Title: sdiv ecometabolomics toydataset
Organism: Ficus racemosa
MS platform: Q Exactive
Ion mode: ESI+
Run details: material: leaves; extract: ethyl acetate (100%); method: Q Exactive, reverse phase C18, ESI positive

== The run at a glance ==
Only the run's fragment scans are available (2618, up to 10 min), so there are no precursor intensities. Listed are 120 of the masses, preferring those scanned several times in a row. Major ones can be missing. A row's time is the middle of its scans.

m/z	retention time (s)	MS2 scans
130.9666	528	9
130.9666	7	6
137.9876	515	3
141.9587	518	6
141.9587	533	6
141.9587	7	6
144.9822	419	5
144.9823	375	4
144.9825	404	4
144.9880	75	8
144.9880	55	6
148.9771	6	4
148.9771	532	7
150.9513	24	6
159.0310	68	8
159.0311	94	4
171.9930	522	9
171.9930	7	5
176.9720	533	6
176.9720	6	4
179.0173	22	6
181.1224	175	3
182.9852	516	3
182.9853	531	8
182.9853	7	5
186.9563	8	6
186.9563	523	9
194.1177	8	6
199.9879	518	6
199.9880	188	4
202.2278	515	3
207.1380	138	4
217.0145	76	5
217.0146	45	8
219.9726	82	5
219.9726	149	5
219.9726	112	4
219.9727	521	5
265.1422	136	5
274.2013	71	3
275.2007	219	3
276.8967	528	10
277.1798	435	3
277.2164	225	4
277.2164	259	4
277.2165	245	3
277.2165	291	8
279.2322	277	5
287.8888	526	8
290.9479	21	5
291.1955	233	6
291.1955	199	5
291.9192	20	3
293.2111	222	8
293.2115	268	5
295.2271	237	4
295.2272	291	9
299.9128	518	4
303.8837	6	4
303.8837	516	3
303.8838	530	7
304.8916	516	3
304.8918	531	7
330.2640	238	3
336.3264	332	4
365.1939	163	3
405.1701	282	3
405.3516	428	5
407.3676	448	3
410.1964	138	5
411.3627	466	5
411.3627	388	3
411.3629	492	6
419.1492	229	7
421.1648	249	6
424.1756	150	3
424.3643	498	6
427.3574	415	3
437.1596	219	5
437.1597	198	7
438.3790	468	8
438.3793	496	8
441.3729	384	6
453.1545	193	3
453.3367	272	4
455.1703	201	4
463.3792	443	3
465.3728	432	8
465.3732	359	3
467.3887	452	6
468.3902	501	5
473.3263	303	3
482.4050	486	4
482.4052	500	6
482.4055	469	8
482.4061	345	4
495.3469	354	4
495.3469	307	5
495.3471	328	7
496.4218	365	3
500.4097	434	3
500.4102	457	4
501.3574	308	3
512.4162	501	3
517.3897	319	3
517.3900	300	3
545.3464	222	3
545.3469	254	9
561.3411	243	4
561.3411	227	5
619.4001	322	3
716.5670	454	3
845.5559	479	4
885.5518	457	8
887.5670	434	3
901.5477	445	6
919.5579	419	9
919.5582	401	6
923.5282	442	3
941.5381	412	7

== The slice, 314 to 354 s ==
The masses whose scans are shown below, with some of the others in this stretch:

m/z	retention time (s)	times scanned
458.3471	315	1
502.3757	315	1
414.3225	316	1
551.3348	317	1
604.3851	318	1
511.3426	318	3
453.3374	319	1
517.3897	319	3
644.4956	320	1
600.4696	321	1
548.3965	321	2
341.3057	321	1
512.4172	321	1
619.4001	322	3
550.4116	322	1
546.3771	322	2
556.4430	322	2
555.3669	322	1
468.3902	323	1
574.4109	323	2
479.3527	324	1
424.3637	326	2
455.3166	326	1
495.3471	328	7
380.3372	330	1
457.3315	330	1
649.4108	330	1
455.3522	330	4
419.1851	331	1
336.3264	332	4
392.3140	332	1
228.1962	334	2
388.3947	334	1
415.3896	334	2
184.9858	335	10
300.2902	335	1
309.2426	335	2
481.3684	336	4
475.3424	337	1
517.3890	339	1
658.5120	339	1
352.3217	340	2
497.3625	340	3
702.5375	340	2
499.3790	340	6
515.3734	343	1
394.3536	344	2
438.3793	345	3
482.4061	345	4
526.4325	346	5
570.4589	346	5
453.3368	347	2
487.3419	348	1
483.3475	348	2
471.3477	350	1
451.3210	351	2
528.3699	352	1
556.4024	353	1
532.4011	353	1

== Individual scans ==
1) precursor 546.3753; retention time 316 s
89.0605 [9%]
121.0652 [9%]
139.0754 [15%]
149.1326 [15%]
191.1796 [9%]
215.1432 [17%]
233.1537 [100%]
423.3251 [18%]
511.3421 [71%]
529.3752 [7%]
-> Small ions: 149.1326 C11H17+, 121.0652 C8H9O+, 89.0605 C4H9O2+.

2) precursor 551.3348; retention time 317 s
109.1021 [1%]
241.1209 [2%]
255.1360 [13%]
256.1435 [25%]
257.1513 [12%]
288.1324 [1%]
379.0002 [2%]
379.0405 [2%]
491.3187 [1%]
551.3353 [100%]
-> Ion formula probably C32H48NaO6+.

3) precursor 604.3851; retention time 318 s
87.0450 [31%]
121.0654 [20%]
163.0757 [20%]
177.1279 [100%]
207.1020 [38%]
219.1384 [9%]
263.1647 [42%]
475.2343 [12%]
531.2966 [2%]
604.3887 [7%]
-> Likely Cc1cc(CCC(=O)OCCOCCOCCOC(=O)CCc2cc(C)c(O)c(C(C)(C)C)c2)cc(C(C)(C)C)c1O (C34H50O8, [M+NH4]+). Confidence 0.84. Class: Benzene and substituted derivatives.
Annotated peaks: 87.0450 C4H7O2+ | 121.0654 C8H9O+ | 163.0757 C10H11O2+ | 177.1279 C12H17O+ from *Cc1cc(C)c(O)c(C(C)(C)C)c1 | 207.1020 C12H15O3+ | 219.1384 C14H19O2+ from *C(=O)CCc1cc(C)c(O)c(C(C)(C)C)c1 | 263.1647 C16H23O3+ from *CCOC(=O)CCc1cc(C)c(O)c(C(C)(C)C)c1 | 475.2343 C26H35O8+ (loss of C8H19N) | 604.3887 C34H54NO8+ precursor
Candidates for C34H50O8 [M+NH4]+, with the chance of each: Cc1cc(CCC(=O)OCCOCCOCCOC(=O)CCc2cc(C)c(O)c(C(C)(C)C)c2)cc(C(C)(C)C)c1O 0.84 | other 0.16

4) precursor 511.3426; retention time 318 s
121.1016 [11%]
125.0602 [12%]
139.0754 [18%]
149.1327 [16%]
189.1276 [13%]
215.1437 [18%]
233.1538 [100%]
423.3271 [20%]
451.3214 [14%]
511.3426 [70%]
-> The ion is C32H47O5+. Confidence 0.99.
Annotated peaks: 125.0602 C7H9O2+ | 139.0754 C8H11O2+ | 149.1327 C11H17+ | 189.1276 C13H17O+ | 215.1437 C15H19O+ | 233.1538 C15H21O2+ | 423.3271 C29H43O2+ (loss of C3H4O3) | 451.3214 C30H43O3+ (loss of C2H4O2) | 511.3426 C32H47O5+ precursor

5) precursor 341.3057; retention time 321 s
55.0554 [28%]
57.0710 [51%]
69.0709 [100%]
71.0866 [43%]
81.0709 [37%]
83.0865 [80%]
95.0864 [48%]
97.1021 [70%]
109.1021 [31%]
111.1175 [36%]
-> The ion is C21H41O3+. Confidence 1.00.
Annotated peaks: 55.0554 C4H7+ | 57.0710 C4H9+ | 69.0709 C5H9+ | 71.0866 C5H11+ | 81.0709 C6H9+ | 83.0865 C6H11+ | 95.0864 C7H11+ | 97.1021 C7H13+ | 109.1021 C8H13+ | 111.1175 C8H15+

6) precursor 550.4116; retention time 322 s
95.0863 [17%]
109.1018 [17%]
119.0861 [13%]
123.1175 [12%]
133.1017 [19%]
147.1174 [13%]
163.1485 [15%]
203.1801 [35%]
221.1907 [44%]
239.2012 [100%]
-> Ion C32H56NO6+, likely [M+NH4]+ of C32H52O6; structure open. Confidence 0.98.
Annotated peaks: 95.0863 C7H11+ | 109.1018 C8H13+ | 119.0861 C9H11+ | 123.1175 C9H15+ | 147.1174 C11H15+ | 163.1485 C12H19+ | 203.1801 C15H23+ | 221.1907 C15H25O+ | 239.2012 C15H27O2+

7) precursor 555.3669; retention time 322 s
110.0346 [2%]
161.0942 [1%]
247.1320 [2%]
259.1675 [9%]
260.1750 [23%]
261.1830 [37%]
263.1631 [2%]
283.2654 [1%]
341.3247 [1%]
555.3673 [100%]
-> Comes out with scan 6, and together they fit one molecule, C32H52O6, as [M+NH4]+ there and [M+Na]+ here. That would make the ion C32H52NaO6+.
Annotated peaks: 247.1320 C13H20NaO3+ | 259.1675 C15H24NaO2+ | 261.1830 C15H26NaO2+ | 263.1631 C14H24NaO3+ | 555.3673 C32H52NaO6+ precursor

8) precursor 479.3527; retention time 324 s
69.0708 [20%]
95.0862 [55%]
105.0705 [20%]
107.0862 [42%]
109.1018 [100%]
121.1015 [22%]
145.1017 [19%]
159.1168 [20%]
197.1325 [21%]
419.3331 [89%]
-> Level 3: related to the [M+H]+ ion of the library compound, C=C(C)C1CCC2(COC(C)=O)CCC3(C)C(CCC4C5(C)CCC(=O)C(C)(C)C5CCC43C)C12, with -H4 (-4.0313 Da). So [M+H]+ of C32H46O3. The scaffold is a hypothesis.
Annotated peaks: 69.0708 C5H9+ | 95.0862 C7H11+ | 105.0705 C8H9+ | 107.0862 C8H11+ | 109.1018 C8H13+ | 145.1017 C11H13+ | 159.1168 C12H15+ | 197.1325 C15H17+ | 419.3331 C30H43O+ (loss of C2H4O2)

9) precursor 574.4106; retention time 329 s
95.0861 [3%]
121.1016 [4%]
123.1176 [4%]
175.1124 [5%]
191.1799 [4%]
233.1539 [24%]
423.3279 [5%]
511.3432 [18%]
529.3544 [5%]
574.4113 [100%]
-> Ion formula probably C34H56NO6+. Confidence 0.67.
Annotated peaks: 95.0861 C7H11+ | 123.1176 C9H15+ | 175.1124 C12H15O+ | 191.1799 C14H23+ | 233.1539 C15H21O2+ | 423.3279 C29H43O2+ (loss of C5H13NO4) | 511.3432 C32H47O5+ | 529.3544 C32H49O6+ (loss of C2H7N) | 574.4113 C34H56NO6+ precursor

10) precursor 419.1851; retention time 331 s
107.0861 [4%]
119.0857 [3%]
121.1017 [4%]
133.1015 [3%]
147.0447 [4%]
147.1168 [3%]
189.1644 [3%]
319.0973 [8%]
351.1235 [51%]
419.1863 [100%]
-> Formula candidates: C26H27O5+ 0.74. Under C26H27O5+: fragments: 351.1235 C21H19O5+, 319.0973 C20H15O4+, 189.1644 C14H21+, 147.1168 C11H15+, 147.0447 C9H7O2+, 119.0857 C9H11+, 107.0861 C8H11+. Precursor loses C5H8 to 351.1235.

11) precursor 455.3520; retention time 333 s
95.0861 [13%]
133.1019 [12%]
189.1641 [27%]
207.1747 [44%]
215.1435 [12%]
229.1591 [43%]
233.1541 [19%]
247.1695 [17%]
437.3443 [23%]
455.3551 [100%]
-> The ion is C30H47O3+. Confidence 1.00. Class: Prenol lipids.
Annotated peaks: 95.0861 C7H11+ | 189.1641 C14H21+ | 207.1747 C14H23O+ | 215.1435 C15H19O+ | 229.1591 C16H21O+ | 233.1541 C15H21O2+ | 247.1695 C16H23O2+ | 437.3443 C30H45O2+ (loss of H2O) | 455.3551 C30H47O3+ precursor

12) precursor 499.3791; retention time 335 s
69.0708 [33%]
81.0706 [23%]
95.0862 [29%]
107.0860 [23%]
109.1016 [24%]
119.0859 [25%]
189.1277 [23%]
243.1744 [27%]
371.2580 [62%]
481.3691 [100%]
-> The ion is C32H51O4+. Confidence 1.00.
Annotated peaks: 69.0708 C5H9+ | 81.0706 C6H9+ | 95.0862 C7H11+ | 107.0860 C8H11+ | 109.1016 C8H13+ | 119.0859 C9H11+ | 189.1277 C13H17O+ | 243.1744 C17H23O+ | 481.3691 C32H49O3+ (loss of H2O)

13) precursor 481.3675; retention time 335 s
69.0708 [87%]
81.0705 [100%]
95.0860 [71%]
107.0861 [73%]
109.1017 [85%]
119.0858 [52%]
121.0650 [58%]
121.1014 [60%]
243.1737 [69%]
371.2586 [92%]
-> Small ions: 121.0650 C8H9O+, 119.0858 C9H11+, 109.1017 C8H13+, 107.0861 C8H11+, 95.0860 C7H11+, 81.0705 C6H9+.

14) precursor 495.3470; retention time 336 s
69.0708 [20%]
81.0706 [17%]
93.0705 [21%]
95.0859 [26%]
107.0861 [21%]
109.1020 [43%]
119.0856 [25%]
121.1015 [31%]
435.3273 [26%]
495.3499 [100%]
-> Level 3: related to the [M+H-H2O]+ ion of enoxolone, CC1(C(=O)O)CCC2(C)CCC3(C)C(=CC(=O)C4C5(C)CCC(O)C(C)(C)C5CCC43C)C2C1, with +C2H2O (+42.0106 Da). Ion formula C32H47O4+. Likely change: an acetyl group added. The formula is firmer than the structure.
Annotated peaks: 69.0708 C5H9+ | 81.0706 C6H9+ | 93.0705 C7H9+ | 95.0859 C7H11+ | 107.0861 C8H11+ | 109.1020 C8H13+ | 119.0856 C9H11+ | 435.3273 C30H43O2+ (loss of C2H4O2) | 495.3499 C32H47O4+ precursor

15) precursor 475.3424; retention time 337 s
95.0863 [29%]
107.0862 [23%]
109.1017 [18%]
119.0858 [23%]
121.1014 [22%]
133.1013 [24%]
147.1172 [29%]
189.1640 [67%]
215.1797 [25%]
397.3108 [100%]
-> The ion is C29H47O5+. Confidence 0.97.
Annotated peaks: 95.0863 C7H11+ | 107.0862 C8H11+ | 109.1017 C8H13+ | 119.0858 C9H11+ | 147.1172 C11H15+ | 189.1640 C14H21+ | 215.1797 C16H23+ | 397.3108 C27H41O2+ (loss of C2H6O3)

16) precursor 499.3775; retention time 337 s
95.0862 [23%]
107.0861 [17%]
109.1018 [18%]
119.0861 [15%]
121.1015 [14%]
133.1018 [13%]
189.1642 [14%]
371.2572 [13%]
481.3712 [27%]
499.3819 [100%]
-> The ion is C32H51O4+. Confidence 1.00. Class: Prenol lipids.
Annotated peaks: 95.0862 C7H11+ | 107.0861 C8H11+ | 109.1018 C8H13+ | 119.0861 C9H11+ | 189.1642 C14H21+ | 481.3712 C32H49O3+ (loss of H2O) | 499.3819 C32H51O4+ precursor

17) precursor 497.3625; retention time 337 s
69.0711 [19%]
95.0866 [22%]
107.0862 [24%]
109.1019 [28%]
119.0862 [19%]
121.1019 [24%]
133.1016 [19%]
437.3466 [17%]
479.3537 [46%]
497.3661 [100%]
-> The ion is C32H49O4+. Confidence 0.95.
Annotated peaks: 69.0711 C5H9+ | 95.0866 C7H11+ | 107.0862 C8H11+ | 109.1019 C8H13+ | 119.0862 C9H11+ | 479.3537 C32H47O3+ (loss of H2O) | 497.3661 C32H49O4+ precursor

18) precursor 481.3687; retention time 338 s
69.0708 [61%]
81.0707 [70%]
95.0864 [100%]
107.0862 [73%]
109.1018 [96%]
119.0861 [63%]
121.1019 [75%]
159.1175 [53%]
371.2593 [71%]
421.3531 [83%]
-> The ion is C32H49O3+. Confidence 1.00. Class: Prenol lipids.
Annotated peaks: 69.0708 C5H9+ | 81.0707 C6H9+ | 95.0864 C7H11+ | 107.0862 C8H11+ | 109.1018 C8H13+ | 119.0861 C9H11+ | 159.1175 C12H15+ | 371.2593 C24H35O3+ (loss of C8H14)

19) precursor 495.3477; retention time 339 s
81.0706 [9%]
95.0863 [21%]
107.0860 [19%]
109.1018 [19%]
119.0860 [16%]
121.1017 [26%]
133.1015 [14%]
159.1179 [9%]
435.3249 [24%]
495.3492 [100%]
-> The ion is C32H47O4+. Confidence 1.00.
Annotated peaks: 81.0706 C6H9+ | 95.0863 C7H11+ | 107.0860 C8H11+ | 109.1018 C8H13+ | 119.0860 C9H11+ | 159.1179 C12H15+ | 495.3492 C32H47O4+ precursor

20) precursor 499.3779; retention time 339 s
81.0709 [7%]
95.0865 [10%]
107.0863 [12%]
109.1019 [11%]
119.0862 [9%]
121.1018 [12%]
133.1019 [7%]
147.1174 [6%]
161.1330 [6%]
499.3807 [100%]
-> The ion is C32H51O4+. Confidence 1.00. Class: Prenol lipids.
Annotated peaks: 81.0709 C6H9+ | 95.0865 C7H11+ | 107.0863 C8H11+ | 109.1019 C8H13+ | 119.0862 C9H11+ | 147.1174 C11H15+ | 161.1330 C12H17+ | 499.3807 C32H51O4+ precursor

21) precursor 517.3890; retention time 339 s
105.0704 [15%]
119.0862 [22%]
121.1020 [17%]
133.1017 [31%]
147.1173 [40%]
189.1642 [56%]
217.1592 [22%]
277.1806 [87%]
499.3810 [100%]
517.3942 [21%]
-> Ion C32H53O5+, likely [M+H]+ of C32H52O5; structure open. Confidence 0.99.
Annotated peaks: 105.0704 C8H9+ | 119.0862 C9H11+ | 147.1173 C11H15+ | 189.1642 C14H21+ | 217.1592 C15H21O+ | 277.1806 C17H25O3+ | 499.3810 C32H51O4+ (loss of H2O) | 517.3942 C32H53O5+ precursor

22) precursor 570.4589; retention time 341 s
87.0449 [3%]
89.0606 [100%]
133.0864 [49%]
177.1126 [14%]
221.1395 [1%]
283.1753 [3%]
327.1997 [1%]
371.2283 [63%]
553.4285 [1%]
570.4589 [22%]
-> Ion C29H64NO9+, likely [M+NH4]+ of C29H60O9; structure open. Confidence 0.96. Class: Organooxygen compounds.
Annotated peaks: 89.0606 C4H9O2+ | 177.1126 C8H17O4+ | 371.2283 C16H35O9+ (loss of C13H29N) | 570.4589 C29H64NO9+ precursor
Candidates for C29H60O9 [M+NH4]+, with the chance of each: CCCCCCCCCCCC(C)OCCOCCOCCOCCOCCOCCOCCOCCO 0.26 | CCCCCCCCCCCCCOCCOCCOCCOCCOCCOCCOCCOCCO 0.14 | CCCCCCCCCCC(CC)OCCOCCOCCOCCOCCOCCOCCOCCO (in silico) 0.04 | CCCCCCC(CCCCCC)OCCOCCOCCOCCOCCOCCOCCOCCO (in silico) 0.03 | other 0.53

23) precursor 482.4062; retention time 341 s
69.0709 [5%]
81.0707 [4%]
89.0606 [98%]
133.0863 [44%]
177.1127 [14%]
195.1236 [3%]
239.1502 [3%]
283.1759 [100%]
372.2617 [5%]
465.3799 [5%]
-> Ion C25H56NO7+, likely [M+NH4]+ of C25H52O7; structure open. Confidence 0.91. Class: Organooxygen compounds.
Annotated peaks: 69.0709 C5H9+ | 81.0707 C6H9+ | 283.1759 C12H27O7+ (loss of C13H29N) | 465.3799 C25H53O7+ (loss of NH3)
Candidates for C25H52O7 [M+NH4]+, with the chance of each: CCCCCCCCCCCCCOCCOCCOCCOCCOCCOCCO 0.28 | CCCCCCCCCCCC(C)OCCOCCOCCOCCOCCOCCO (in silico) 0.06 | other 0.66

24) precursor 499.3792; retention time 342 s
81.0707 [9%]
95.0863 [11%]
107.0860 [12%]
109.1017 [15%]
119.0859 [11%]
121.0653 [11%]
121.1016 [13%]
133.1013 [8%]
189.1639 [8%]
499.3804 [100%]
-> The ion is C32H51O4+. Confidence 1.00. Class: Prenol lipids.
Annotated peaks: 81.0707 C6H9+ | 95.0863 C7H11+ | 107.0860 C8H11+ | 109.1017 C8H13+ | 119.0859 C9H11+ | 121.0653 C8H9O+ | 189.1639 C14H21+ | 499.3804 C32H51O4+ precursor

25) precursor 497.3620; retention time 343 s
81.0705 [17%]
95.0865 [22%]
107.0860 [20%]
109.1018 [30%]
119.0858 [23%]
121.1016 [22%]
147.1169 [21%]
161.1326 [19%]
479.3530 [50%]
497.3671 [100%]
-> The ion is C32H49O4+. Confidence 1.00. Class: Prenol lipids.
Annotated peaks: 81.0705 C6H9+ | 95.0865 C7H11+ | 107.0860 C8H11+ | 109.1018 C8H13+ | 119.0858 C9H11+ | 147.1169 C11H15+ | 161.1326 C12H17+ | 479.3530 C32H47O3+ (loss of H2O) | 497.3671 C32H49O4+ precursor

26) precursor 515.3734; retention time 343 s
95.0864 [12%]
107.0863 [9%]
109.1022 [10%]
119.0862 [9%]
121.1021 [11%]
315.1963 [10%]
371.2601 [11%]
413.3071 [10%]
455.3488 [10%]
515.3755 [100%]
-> The ion is C32H51O5+. Confidence 1.00. Class: Prenol lipids.
Annotated peaks: 95.0864 C7H11+ | 107.0863 C8H11+ | 109.1022 C8H13+ | 119.0862 C9H11+ | 315.1963 C20H27O3+ | 371.2601 C24H35O3+ (loss of C8H16O2) | 413.3071 C27H41O3+ (loss of C5H10O2) | 515.3755 C32H51O5+ precursor

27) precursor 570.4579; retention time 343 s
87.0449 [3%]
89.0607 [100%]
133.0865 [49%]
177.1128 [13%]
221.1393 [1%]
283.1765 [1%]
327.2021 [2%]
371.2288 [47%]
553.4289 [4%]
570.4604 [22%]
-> Ion C29H64NO9+, likely [M+NH4]+ of C29H60O9; structure open. Confidence 0.96.
Annotated peaks: 89.0607 C4H9O2+ | 177.1128 C8H17O4+ | 371.2288 C16H35O9+ (loss of C13H29N) | 570.4604 C29H64NO9+ precursor
Candidates for C29H60O9 [M+NH4]+, with the chance of each: CCCCCCCCCCCC(C)OCCOCCOCCOCCOCCOCCOCCOCCO 0.26 | CCCCCCCCCCCCCOCCOCCOCCOCCOCCOCCOCCOCCO 0.14 | CCCCCCCCCCC(CC)OCCOCCOCCOCCOCCOCCOCCOCCO (in silico) 0.04 | CCCCCCC(CCCCCC)OCCOCCOCCOCCOCCOCCOCCOCCO (in silico) 0.03 | other 0.53

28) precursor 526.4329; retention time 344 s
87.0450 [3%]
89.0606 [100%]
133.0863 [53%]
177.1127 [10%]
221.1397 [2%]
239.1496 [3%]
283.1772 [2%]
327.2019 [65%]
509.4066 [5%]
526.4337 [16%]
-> Ion C27H60NO8+, likely [M+NH4]+ of C27H56O8; structure open. Confidence 0.99. Class: Organooxygen compounds.
Annotated peaks: 327.2019 C14H31O8+ (loss of C13H29N) | 509.4066 C27H57O8+ (loss of NH3) | 526.4337 C27H60NO8+ precursor
Candidates for C27H56O8 [M+NH4]+, with the chance of each: CCCCCCCCCCCCCOCCOCCOCCOCCOCCOCCOCCO 0.19 | CCCCCCCCCCCC(C)OCCOCCOCCOCCOCCOCCOCCO (in silico) 0.10 | other 0.71

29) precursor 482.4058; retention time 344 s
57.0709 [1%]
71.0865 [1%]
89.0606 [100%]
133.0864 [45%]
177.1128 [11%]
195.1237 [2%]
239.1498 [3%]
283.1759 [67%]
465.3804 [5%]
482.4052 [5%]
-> Ion C25H56NO7+, likely [M+NH4]+ of C25H52O7; structure open. Confidence 0.93. Class: Organooxygen compounds.
Annotated peaks: 283.1759 C12H27O7+ (loss of C13H29N) | 465.3804 C25H53O7+ (loss of NH3) | 482.4052 C25H56NO7+ precursor
Candidates for C25H52O7 [M+NH4]+, with the chance of each: CCCCCCCCCCCCCOCCOCCOCCOCCOCCOCCO 0.28 | CCCCCCCCCCCC(C)OCCOCCOCCOCCOCCOCCO (in silico) 0.06 | other 0.66

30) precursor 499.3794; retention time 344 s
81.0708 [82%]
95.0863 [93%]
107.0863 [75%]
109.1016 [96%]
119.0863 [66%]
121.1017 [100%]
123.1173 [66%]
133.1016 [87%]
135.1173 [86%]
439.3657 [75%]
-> Tentative: 2a-Acetoxy-3,22-stictandione (C32H50O4, [M+H]+), O=C1C2CCC3(C)C(CCC4C5(C)CC(OC(C)=O)C(=O)C(C)(C)C5CCC43C)C2(C)CCC1(C)C, or a close isomer.
Annotated peaks: 81.0708 C6H9+ | 95.0863 C7H11+ | 107.0863 C8H11+ | 109.1016 C8H13+ | 119.0863 C9H11+ | 123.1173 C9H15+ | 135.1173 C10H15+

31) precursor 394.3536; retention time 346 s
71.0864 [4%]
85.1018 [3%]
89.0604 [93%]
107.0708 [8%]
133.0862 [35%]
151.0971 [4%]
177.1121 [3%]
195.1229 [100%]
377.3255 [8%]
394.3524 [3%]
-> Ion C21H48NO5+, likely [M+NH4]+ of C21H44O5; structure open. Confidence 0.98.
Annotated peaks: 107.0708 C4H11O3+ | 151.0971 C6H15O4+ | 195.1229 C8H19O5+ (loss of C13H29N) | 394.3524 C21H48NO5+ precursor
Candidates for C21H44O5 [M+NH4]+, with the chance of each: 2-[2-[2-(2-tridecoxyethoxy)ethoxy]ethoxy]ethanol, CCCCCCCCCCCCCOCCOCCOCCOCCO 0.09 | 2-[2-[2-(2-tridecan-7-yloxyethoxy)ethoxy]ethoxy]ethanol, CCCCCCC(CCCCCC)OCCOCCOCCOCCO 0.06 | CCCCCCCCCCCC(C)OCCOCCOCCOCCO (in silico) 0.04 | other 0.81

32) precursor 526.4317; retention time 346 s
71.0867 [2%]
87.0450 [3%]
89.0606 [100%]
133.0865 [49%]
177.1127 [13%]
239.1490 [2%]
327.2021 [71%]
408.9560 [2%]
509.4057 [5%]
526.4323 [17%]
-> Ion C27H60NO8+, likely [M+NH4]+ of C27H56O8; structure open. Confidence 0.98. Class: Organooxygen compounds.
Annotated peaks: 327.2021 C14H31O8+ (loss of C13H29N) | 509.4057 C27H57O8+ (loss of NH3) | 526.4323 C27H60NO8+ precursor
Candidates for C27H56O8 [M+NH4]+, with the chance of each: CCCCCCCCCCCCCOCCOCCOCCOCCOCCOCCOCCO 0.19 | CCCCCCCCCCCC(C)OCCOCCOCCOCCOCCOCCOCCO (in silico) 0.10 | other 0.71

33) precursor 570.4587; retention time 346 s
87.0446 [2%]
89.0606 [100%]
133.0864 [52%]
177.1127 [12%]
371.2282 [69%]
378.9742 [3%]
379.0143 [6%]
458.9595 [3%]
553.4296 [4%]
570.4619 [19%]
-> Ion C29H64NO9+, likely [M+NH4]+ of C29H60O9; structure open. Confidence 0.94. Class: Organooxygen compounds.
Annotated peaks: 89.0606 C4H9O2+ | 177.1127 C8H17O4+ | 371.2282 C16H35O9+ (loss of C13H29N) | 570.4619 C29H64NO9+ precursor
Candidates for C29H60O9 [M+NH4]+, with the chance of each: CCCCCCCCCCCC(C)OCCOCCOCCOCCOCCOCCOCCOCCO 0.26 | CCCCCCCCCCCCCOCCOCCOCCOCCOCCOCCOCCOCCO 0.14 | CCCCCCCCCCC(CC)OCCOCCOCCOCCOCCOCCOCCOCCO (in silico) 0.04 | CCCCCCC(CCCCCC)OCCOCCOCCOCCOCCOCCOCCOCCO (in silico) 0.03 | other 0.53

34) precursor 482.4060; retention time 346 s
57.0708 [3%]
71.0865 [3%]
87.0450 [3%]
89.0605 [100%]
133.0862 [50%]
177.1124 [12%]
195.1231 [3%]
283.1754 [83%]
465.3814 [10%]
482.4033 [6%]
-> Ion C25H56NO7+, likely [M+NH4]+ of C25H52O7; structure open. Confidence 0.91. Class: Organooxygen compounds.
Annotated peaks: 283.1754 C12H27O7+ (loss of C13H29N) | 465.3814 C25H53O7+ (loss of NH3) | 482.4033 C25H56NO7+ precursor
Candidates for C25H52O7 [M+NH4]+, with the chance of each: CCCCCCCCCCCCCOCCOCCOCCOCCOCCOCCO 0.28 | CCCCCCCCCCCC(C)OCCOCCOCCOCCOCCOCCO (in silico) 0.06 | other 0.66

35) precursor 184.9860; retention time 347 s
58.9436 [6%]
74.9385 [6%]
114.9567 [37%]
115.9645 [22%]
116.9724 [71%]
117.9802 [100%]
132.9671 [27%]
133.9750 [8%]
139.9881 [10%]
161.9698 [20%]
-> Reads as inorganic or metal-containing ion. Confidence 0.80.

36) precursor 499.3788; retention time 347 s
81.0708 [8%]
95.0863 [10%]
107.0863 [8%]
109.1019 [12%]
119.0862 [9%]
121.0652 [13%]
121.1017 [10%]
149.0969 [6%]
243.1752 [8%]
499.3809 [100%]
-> The ion is C32H51O4+. Confidence 1.00. Class: Prenol lipids.
Annotated peaks: 81.0708 C6H9+ | 95.0863 C7H11+ | 107.0863 C8H11+ | 109.1019 C8H13+ | 119.0862 C9H11+ | 121.0652 C8H9O+ | 149.0969 C10H13O+ | 243.1752 C17H23O+ | 499.3809 C32H51O4+ precursor

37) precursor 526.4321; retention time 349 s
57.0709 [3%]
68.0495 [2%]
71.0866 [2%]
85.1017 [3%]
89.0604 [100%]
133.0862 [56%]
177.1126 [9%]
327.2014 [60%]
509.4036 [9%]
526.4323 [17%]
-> Ion C27H60NO8+, likely [M+NH4]+ of C27H56O8; structure open. Confidence 0.98.
Candidates for C27H56O8 [M+NH4]+, with the chance of each: CCCCCCCCCCCCCOCCOCCOCCOCCOCCOCCOCCO 0.19 | CCCCCCCCCCCC(C)OCCOCCOCCOCCOCCOCCOCCO (in silico) 0.10 | other 0.71

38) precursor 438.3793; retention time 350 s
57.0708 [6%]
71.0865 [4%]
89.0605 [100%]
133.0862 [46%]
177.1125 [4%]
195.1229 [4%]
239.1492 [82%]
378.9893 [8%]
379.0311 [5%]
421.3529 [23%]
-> Ion C23H52NO6+, likely [M+NH4]+ of C23H48O6; structure open. Confidence 0.96. Class: Organooxygen compounds.
Annotated peaks: 57.0708 C4H9+ | 239.1492 C10H23O6+ (loss of C13H29N) | 421.3529 C23H49O6+ (loss of NH3)

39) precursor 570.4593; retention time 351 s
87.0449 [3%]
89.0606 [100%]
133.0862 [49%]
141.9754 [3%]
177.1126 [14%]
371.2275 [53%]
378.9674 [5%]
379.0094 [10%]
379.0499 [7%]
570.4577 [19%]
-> Ion C29H64NO9+, likely [M+NH4]+ of C29H60O9; structure open. Confidence 0.94. Class: Organooxygen compounds.
Annotated peaks: 89.0606 C4H9O2+ | 177.1126 C8H17O4+ | 570.4577 C29H64NO9+ precursor
Candidates for C29H60O9 [M+NH4]+, with the chance of each: CCCCCCCCCCCC(C)OCCOCCOCCOCCOCCOCCOCCOCCO 0.26 | CCCCCCCCCCCCCOCCOCCOCCOCCOCCOCCOCCOCCO 0.14 | CCCCCCCCCCC(CC)OCCOCCOCCOCCOCCOCCOCCOCCO (in silico) 0.04 | CCCCCCC(CCCCCC)OCCOCCOCCOCCOCCOCCOCCOCCO (in silico) 0.03 | other 0.53

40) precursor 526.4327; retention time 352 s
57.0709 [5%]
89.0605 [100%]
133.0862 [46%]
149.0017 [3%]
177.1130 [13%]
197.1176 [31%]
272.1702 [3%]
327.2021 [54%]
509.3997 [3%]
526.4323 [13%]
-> Ion C27H60NO8+, likely [M+NH4]+ of C27H56O8; structure open. Confidence 0.95.
Annotated peaks: 57.0709 C4H9+ | 197.1176 C11H17O3+ | 327.2021 C14H31O8+ (loss of C13H29N) | 526.4323 C27H60NO8+ precursor
Candidates for C27H56O8 [M+NH4]+, with the chance of each: CCCCCCCCCCCCCOCCOCCOCCOCCOCCOCCOCCO 0.19 | CCCCCCCCCCCC(C)OCCOCCOCCOCCOCCOCCOCCO (in silico) 0.10 | other 0.71

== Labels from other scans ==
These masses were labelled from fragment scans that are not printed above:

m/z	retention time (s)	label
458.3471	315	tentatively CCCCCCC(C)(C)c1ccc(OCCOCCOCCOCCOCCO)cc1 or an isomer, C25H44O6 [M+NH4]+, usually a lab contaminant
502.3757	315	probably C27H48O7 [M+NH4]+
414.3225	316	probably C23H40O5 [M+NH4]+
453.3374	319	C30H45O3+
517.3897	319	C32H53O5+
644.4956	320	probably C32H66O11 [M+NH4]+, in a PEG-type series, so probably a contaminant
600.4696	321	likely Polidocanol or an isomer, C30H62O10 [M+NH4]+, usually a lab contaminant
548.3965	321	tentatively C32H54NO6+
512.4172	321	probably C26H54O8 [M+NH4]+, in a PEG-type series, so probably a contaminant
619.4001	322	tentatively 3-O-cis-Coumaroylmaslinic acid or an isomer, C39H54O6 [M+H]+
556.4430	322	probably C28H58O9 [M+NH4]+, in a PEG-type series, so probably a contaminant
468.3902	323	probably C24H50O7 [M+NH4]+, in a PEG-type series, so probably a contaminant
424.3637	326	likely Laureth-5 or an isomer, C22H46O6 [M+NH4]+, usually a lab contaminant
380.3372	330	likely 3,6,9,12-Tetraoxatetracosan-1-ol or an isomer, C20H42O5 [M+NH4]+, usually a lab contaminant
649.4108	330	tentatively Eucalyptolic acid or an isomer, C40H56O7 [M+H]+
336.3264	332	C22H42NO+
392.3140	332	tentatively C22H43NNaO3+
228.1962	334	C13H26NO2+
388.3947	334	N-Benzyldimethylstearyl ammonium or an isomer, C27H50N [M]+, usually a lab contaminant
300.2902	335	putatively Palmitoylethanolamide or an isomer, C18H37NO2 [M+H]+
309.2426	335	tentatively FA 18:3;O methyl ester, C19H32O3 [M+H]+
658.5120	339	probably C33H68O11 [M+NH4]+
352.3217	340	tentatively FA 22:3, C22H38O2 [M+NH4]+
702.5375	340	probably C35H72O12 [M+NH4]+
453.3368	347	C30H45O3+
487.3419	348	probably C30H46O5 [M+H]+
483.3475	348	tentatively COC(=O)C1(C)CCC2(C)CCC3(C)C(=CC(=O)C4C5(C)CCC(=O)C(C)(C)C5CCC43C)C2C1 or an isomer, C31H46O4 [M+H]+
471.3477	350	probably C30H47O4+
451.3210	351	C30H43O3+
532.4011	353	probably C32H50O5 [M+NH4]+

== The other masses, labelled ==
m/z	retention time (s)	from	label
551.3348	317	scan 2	tentatively C32H48NaO6+
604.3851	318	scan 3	likely Cc1cc(CCC(=O)OCCOCCOCCOC(=O)CCc2cc(C)c(O)c(C(C)(C)C)c2)cc(C(C)(C)C)c1O, C34H50O8 [M+NH4]+, usually a lab contaminant
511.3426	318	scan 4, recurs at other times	C32H47O5+ (perhaps background, or a peak's tail)
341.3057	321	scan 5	C21H41O3+
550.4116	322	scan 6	probably C32H52O6 [M+NH4]+
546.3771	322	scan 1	not assigned
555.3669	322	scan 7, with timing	probably [M+Na]+ of the molecule that gives 550.4116 (C32H52O6)
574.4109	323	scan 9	tentatively C34H56NO6+
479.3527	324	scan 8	probably C32H46O3 [M+H]+
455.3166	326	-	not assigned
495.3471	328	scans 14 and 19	C32H47O4+
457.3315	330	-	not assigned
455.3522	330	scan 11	C30H47O3+
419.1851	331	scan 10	not assigned
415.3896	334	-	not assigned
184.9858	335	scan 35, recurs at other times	probably an inorganic or metal-containing ion (perhaps background, or a peak's tail)
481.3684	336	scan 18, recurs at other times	C32H49O3+ (perhaps background, or a peak's tail)
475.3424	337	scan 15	C29H47O5+
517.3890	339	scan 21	probably C32H52O5 [M+H]+
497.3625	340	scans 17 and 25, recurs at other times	C32H49O4+ (perhaps background, or a peak's tail)
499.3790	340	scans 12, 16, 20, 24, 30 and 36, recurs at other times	tentatively 2a-Acetoxy-3,22-stictandione or an isomer, C32H50O4 [M+H]+ (perhaps background, or a peak's tail)
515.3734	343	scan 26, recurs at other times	C32H51O5+ (perhaps background, or a peak's tail)
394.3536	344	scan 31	probably C21H44O5 [M+NH4]+
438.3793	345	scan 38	probably C23H48O6 [M+NH4]+
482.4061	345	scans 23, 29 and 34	probably C25H52O7 [M+NH4]+
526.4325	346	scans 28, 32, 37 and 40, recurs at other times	probably C27H56O8 [M+NH4]+ (perhaps background, or a peak's tail)
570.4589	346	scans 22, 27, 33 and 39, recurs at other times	probably C29H60O9 [M+NH4]+ (perhaps background, or a peak's tail)
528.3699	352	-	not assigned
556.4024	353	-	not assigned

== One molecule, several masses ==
- At 322 s, 2 masses probably come from one molecule, C32H52O6: 550.4116 [M+NH4]+ and 555.3669 [M+Na]+.